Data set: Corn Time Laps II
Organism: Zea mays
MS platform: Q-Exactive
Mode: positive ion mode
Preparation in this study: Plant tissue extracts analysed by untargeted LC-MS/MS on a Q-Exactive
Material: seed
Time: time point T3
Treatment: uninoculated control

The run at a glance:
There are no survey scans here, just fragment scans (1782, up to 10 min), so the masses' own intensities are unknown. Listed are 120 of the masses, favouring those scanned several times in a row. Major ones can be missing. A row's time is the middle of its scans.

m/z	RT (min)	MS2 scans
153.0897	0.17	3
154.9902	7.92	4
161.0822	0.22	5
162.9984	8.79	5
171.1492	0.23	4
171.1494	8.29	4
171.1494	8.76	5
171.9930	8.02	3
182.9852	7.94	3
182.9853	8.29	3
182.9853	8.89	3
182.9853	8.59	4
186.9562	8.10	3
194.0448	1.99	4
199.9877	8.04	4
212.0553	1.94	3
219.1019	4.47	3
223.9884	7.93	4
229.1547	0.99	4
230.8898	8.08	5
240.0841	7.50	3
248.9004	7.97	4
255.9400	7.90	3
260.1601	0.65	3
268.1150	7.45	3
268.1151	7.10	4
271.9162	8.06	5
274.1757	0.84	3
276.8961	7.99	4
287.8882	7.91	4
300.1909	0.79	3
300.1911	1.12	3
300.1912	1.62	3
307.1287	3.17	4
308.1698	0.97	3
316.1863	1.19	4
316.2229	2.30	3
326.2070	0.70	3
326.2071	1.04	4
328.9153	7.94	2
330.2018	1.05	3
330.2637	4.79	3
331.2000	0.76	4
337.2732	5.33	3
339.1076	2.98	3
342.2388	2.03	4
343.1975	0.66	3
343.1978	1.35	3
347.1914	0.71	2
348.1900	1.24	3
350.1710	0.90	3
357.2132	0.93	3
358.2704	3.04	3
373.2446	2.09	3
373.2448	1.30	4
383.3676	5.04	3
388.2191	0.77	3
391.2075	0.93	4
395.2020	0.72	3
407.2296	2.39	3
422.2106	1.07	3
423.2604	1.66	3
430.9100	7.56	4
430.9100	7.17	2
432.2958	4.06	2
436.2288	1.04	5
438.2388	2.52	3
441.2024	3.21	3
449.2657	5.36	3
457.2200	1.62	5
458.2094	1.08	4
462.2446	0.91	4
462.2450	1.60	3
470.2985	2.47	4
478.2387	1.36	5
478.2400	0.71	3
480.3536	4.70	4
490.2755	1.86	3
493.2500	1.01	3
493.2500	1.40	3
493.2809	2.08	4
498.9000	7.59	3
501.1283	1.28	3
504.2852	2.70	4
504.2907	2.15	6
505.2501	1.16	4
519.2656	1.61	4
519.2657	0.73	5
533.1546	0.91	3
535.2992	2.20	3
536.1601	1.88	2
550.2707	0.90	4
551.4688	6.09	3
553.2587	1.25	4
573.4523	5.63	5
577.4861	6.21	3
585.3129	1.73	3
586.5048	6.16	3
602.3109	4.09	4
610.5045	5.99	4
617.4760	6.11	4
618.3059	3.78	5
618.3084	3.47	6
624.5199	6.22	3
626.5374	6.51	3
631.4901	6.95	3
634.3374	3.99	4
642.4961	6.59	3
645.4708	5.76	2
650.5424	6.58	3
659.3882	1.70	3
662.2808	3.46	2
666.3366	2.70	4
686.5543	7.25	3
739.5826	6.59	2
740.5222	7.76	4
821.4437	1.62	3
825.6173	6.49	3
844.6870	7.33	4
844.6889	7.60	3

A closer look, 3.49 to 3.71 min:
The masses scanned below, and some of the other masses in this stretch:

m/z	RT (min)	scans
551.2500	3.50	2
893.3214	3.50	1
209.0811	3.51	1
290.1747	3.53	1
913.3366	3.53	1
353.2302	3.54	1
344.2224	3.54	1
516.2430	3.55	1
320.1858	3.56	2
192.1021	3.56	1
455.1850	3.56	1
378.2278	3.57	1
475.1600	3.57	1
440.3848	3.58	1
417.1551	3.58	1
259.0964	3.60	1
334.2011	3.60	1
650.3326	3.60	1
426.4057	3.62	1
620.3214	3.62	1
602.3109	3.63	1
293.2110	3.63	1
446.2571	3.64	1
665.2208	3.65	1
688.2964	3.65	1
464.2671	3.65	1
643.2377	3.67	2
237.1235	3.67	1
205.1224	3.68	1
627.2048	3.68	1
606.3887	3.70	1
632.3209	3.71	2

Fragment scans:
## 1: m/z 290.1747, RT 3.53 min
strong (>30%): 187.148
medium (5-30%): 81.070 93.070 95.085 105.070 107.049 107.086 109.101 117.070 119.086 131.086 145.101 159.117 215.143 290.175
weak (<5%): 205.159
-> Assigned ions: 215.143 C15H19O+, 187.148 C14H19+, 159.117 C12H15+, 145.101 C11H13+. The ion is C17H24NO3+.

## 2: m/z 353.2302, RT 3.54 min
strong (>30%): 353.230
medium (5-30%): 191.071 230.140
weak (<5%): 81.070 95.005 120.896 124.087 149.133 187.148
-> Fragments with one fitting formula: 149.133 C11H17+, 124.087 C6H10N3+, 81.070 C6H9+. No confident formula. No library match.

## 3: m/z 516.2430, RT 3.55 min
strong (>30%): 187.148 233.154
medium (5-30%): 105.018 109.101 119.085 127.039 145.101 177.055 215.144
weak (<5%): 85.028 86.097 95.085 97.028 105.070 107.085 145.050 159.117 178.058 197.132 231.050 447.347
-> Ion C24H38NO11+, likely [M+NH4]+ of C24H34O11; structure open.

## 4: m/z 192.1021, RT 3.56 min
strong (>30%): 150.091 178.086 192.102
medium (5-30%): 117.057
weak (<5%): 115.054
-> Fragments: 178.086 C10H12NO2+, 150.091 C9H12NO+. The ion is C11H14NO2+. Likely class: Pyridines and derivatives.

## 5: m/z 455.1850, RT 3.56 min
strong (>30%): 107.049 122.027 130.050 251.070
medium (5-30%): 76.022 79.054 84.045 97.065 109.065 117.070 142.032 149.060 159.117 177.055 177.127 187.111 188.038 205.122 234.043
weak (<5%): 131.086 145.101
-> Ion formula probably C21H31N2O7S+.

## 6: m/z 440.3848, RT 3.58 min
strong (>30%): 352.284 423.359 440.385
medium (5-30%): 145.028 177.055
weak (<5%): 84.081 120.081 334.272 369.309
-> Ion C25H50N3O3+, likely [M+H]+ of C25H49N3O3; structure open.

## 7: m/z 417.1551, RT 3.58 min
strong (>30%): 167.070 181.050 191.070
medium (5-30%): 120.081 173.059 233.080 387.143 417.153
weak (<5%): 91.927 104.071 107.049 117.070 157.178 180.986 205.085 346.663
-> Fragments with one fitting formula: 120.081 C8H10N+. Tentative formulas, best first: C23H21N4O4+, score 0.22. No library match.

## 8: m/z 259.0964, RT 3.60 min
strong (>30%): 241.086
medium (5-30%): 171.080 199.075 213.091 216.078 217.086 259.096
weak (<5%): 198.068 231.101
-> Ion C15H15O4+, likely [M+H]+ of C15H14O4; structure open.

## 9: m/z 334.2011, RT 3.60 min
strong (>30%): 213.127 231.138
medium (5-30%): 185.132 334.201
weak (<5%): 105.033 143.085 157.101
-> Assigned ions: 231.138 C15H19O2+, 213.127 C15H17O+, 185.132 C14H17+, 157.101 C12H13+, 143.085 C11H11+. The ion is C19H28NO4+.

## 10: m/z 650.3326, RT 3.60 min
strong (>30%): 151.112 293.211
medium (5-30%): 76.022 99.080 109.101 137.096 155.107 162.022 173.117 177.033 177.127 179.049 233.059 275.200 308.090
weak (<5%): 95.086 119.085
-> Ion formula probably C29H52N3O11S+. Another ion of the same compound would help confirm this.

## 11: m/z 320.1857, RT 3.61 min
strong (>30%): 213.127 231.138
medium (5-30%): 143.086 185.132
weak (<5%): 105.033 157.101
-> Fragments: 231.138 C15H19O2+, 213.127 C15H17O+, 185.132 C14H17+, 157.101 C12H13+, 143.086 C11H11+. The ion is C18H26NO4+.

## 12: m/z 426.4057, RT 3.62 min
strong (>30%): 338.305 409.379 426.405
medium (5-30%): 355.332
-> Ion C25H52N3O2+, likely [M+H]+ of C25H51N3O2; structure open.
Candidates for C25H51N3O2 [M+H]+, with the chance of each: CCCCCCCCCC(=O)CCCCCCCC(=O)NCCCNCCCCN (in silico), p=0.09 | CCCCCCCCCCC(=O)CCCCCCC(=O)NCCCNCCCCN (in silico), p=0.04 | something else, p=0.87

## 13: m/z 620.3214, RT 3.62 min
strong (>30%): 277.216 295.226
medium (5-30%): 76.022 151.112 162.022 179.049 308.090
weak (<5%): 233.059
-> Assigned ions: 295.226 C18H31O3+, 277.216 C18H29O2+. Ion formula probably C28H50N3O10S+. Likely class: Carboxylic acids and derivatives.

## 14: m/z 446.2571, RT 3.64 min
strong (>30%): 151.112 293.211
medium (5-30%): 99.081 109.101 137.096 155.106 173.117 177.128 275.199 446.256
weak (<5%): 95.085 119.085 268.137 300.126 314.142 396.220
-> Tentative formulas, best first: C22H40NO6S+, score 0.87. If right, neutral C22H39NO6S, [M+H]+. Under C22H40NO6S+: assigned product ions: 293.211 C18H29O3+, 177.128 C12H17O+, 173.117 C9H17O3+, 151.112 C10H15O+, 137.096 C9H13O+, 109.101 C8H13+. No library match.

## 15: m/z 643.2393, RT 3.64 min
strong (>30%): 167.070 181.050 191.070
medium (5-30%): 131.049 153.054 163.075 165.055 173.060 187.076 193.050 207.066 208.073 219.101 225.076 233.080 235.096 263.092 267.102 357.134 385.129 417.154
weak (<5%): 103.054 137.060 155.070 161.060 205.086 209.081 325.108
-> Putatively HDPP-syringaresinol (C33H38O13, [M+H]+): COc1cc(C(=O)C(CO)Oc2c(OC)cc(C3OCC4C(c5cc(OC)c(O)c(OC)c5)OCC34)cc2OC)cc(OC)c1O Regioisomers cannot be ruled out by MS2.

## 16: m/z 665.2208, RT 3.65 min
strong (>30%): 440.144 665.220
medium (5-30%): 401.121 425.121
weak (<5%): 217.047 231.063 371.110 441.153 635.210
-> Comes out with scan 15, and together they fit one molecule, C33H38O13, as [M+H]+ there and [M+Na]+ here. The ion is then C33H38NaO13+.
Candidates for C33H38O13 [M+Na]+, with the chance of each: HDPP-syringaresinol, COc1cc(C(=O)C(CO)Oc2c(OC)cc(C3OCC4C(c5cc(OC)c(O)c(OC)c5)OCC34)cc2OC)cc(OC)c1O (in silico), p=0.23 | something else, p=0.77

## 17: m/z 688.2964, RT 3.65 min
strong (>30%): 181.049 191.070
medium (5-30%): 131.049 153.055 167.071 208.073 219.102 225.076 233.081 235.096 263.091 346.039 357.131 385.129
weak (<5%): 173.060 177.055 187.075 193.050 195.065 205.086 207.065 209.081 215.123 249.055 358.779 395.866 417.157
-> Ion C35H46NO13+, likely [M+NH4]+ of C35H42O13; structure open. Likely class: Furanoid lignans.

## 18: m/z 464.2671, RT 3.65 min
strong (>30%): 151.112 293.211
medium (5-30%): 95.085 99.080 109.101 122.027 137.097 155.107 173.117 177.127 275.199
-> Fragments with one fitting formula: 173.117 C9H17O3+, 151.112 C10H15O+, 137.097 C9H13O+, 109.101 C8H13+, 95.085 C7H11+. No confident formula. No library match.

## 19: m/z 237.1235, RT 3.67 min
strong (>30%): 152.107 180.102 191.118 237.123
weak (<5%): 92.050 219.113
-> Assigned product ions: 191.118 C11H15N2O+, 180.102 C10H14NO2+, 152.107 C9H14NO+, 92.050 C6H6N+. Ion C12H17N2O3+, likely [M+H]+ of C12H16N2O3; structure open. Likely class: Carboxylic acids and derivatives.
Candidates for C12H16N2O3 [M+H]+, with the chance of each: CCCCc1ccc(C(=O)NCC(=O)O)nc1 (in silico), p=0.22 | something else, p=0.78

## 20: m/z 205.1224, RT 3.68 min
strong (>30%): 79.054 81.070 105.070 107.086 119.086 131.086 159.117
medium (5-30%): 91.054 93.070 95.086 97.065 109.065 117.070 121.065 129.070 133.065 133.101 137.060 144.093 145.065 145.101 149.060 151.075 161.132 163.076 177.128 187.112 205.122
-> Assigned product ions: 159.117 C12H15+, 105.070 C8H9+, 81.070 C6H9+. The ion is C13H17O2+.
Candidates for C13H18O3 [M+H-H2O]+, with the chance of each: Harzianolide, CC=CC=CCC1=C(CC(C)O)C(=O)OC1, p=0.09 | CC12C=CC3(OO1)C(C)(C)CC=CC3(C)O2, p=0.04 | something else, p=0.87

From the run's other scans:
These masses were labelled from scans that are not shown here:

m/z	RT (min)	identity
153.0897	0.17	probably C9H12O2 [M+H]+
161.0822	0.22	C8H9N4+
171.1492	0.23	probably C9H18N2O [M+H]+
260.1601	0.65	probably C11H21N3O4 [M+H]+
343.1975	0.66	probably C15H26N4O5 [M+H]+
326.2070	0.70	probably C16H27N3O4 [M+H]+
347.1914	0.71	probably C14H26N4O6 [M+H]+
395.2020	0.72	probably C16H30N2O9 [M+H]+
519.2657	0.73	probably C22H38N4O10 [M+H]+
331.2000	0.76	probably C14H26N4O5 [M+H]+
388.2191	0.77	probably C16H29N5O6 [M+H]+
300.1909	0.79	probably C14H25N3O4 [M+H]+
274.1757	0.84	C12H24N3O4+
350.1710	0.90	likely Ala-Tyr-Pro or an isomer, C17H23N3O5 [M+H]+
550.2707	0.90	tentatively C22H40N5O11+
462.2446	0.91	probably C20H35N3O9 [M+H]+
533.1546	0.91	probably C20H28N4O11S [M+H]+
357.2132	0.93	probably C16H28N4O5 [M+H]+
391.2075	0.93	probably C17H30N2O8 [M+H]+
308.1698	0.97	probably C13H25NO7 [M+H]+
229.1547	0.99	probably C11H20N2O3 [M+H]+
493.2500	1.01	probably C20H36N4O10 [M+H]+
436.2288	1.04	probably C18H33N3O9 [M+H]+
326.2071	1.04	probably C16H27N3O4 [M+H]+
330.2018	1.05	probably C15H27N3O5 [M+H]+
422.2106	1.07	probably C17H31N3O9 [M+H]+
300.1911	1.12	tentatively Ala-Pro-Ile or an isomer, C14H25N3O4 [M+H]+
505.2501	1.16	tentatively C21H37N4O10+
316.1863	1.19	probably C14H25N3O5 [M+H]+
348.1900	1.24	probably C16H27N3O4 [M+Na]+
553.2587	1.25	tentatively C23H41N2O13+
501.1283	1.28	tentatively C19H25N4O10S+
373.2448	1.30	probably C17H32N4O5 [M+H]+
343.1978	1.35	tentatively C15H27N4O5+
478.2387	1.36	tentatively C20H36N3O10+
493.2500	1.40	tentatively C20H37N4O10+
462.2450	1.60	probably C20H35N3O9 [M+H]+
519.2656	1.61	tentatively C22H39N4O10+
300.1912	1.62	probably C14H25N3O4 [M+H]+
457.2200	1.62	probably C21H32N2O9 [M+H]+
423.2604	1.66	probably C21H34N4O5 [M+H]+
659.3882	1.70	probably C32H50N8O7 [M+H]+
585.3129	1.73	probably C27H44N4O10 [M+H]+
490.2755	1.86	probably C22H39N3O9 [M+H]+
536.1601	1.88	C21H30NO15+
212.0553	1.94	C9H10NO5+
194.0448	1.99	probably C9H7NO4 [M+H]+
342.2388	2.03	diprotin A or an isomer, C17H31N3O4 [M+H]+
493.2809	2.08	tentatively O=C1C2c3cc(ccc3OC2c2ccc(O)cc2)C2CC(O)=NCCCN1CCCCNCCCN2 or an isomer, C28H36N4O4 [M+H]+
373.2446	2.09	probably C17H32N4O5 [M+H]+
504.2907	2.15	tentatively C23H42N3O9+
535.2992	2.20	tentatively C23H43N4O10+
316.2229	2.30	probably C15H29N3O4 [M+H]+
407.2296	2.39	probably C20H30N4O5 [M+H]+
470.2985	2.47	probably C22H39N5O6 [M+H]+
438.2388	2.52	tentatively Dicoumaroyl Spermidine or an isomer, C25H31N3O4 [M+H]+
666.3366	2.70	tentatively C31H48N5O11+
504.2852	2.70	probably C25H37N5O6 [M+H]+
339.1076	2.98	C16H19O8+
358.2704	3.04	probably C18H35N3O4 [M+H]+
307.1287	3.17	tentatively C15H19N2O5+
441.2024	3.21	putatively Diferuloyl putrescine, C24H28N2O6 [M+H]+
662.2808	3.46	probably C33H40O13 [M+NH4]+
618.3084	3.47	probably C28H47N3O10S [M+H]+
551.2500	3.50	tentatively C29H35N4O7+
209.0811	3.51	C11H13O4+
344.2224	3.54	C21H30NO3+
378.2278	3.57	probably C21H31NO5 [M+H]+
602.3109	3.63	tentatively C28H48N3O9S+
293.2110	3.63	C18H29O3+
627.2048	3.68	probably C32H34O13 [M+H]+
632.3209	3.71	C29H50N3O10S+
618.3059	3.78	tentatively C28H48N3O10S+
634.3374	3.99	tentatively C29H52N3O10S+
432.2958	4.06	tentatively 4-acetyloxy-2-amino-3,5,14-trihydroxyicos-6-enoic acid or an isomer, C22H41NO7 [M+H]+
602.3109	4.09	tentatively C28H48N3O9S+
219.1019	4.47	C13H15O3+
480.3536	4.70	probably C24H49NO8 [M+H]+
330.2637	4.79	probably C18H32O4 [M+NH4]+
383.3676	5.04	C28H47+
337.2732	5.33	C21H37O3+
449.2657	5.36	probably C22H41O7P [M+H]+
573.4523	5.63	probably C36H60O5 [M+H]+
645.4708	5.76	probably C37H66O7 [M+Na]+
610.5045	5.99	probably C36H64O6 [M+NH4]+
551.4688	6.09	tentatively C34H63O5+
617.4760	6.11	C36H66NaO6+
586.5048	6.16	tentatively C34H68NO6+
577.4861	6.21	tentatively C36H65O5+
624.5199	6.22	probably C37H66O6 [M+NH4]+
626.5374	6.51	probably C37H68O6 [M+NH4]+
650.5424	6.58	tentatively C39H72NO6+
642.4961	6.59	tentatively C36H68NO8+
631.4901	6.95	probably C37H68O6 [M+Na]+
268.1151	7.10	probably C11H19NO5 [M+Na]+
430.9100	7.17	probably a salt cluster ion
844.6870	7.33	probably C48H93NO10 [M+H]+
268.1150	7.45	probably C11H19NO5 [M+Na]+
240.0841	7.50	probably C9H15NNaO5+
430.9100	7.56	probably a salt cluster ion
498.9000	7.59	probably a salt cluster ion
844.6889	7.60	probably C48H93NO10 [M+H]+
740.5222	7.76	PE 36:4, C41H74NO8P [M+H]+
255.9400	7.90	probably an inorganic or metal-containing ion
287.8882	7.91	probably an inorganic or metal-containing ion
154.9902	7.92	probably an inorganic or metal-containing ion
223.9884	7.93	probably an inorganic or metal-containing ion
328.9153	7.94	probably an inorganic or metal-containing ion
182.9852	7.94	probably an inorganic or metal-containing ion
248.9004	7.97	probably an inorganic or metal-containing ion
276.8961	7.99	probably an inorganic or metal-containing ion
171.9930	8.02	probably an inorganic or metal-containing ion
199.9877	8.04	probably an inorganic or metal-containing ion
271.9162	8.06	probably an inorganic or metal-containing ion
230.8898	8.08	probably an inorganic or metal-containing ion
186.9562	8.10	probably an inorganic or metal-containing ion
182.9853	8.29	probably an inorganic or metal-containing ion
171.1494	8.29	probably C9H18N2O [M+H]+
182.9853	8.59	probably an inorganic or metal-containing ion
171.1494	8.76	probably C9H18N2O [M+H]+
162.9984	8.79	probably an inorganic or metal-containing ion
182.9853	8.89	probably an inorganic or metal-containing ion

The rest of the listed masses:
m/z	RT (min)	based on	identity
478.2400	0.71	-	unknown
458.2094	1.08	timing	probably [M+Na]+ of the molecule that gives 436.2288 (C18H33N3O9)
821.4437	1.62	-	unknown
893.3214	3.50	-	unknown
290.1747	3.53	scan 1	C17H24NO3+
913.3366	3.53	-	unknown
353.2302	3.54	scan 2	unknown
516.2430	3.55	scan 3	probably C24H34O11 [M+NH4]+
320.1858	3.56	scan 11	C18H26NO4+
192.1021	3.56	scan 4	C11H14NO2+
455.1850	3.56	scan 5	tentatively C21H31N2O7S+
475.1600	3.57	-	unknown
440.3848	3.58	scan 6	probably C25H49N3O3 [M+H]+
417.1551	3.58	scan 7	unknown
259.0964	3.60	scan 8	probably C15H14O4 [M+H]+
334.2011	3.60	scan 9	C19H28NO4+
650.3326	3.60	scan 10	tentatively C29H52N3O11S+
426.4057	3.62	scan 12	probably C25H51N3O2 [M+H]+
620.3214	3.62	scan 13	tentatively C28H50N3O10S+
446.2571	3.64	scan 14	unknown
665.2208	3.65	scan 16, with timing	probably [M+Na]+ of the molecule that gives 643.2377 (putatively HDPP-syringaresinol)
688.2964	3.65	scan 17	probably C35H42O13 [M+NH4]+
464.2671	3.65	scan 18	unknown
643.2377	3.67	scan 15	putatively HDPP-syringaresinol, C33H38O13 [M+H]+
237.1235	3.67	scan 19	probably C12H16N2O3 [M+H]+
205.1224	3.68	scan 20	C13H17O2+
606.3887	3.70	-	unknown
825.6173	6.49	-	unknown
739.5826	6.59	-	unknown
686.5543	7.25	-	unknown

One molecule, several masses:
- At 1.04 min, 2 masses probably come from one molecule, C18H33N3O9: 436.2288 [M+H]+ and 458.2094 [M+Na]+.
- At 3.67 min, 2 masses probably come from one molecule, putatively HDPP-syringaresinol (C33H38O13): 643.2377 [M+H]+ and 665.2208 [M+Na]+.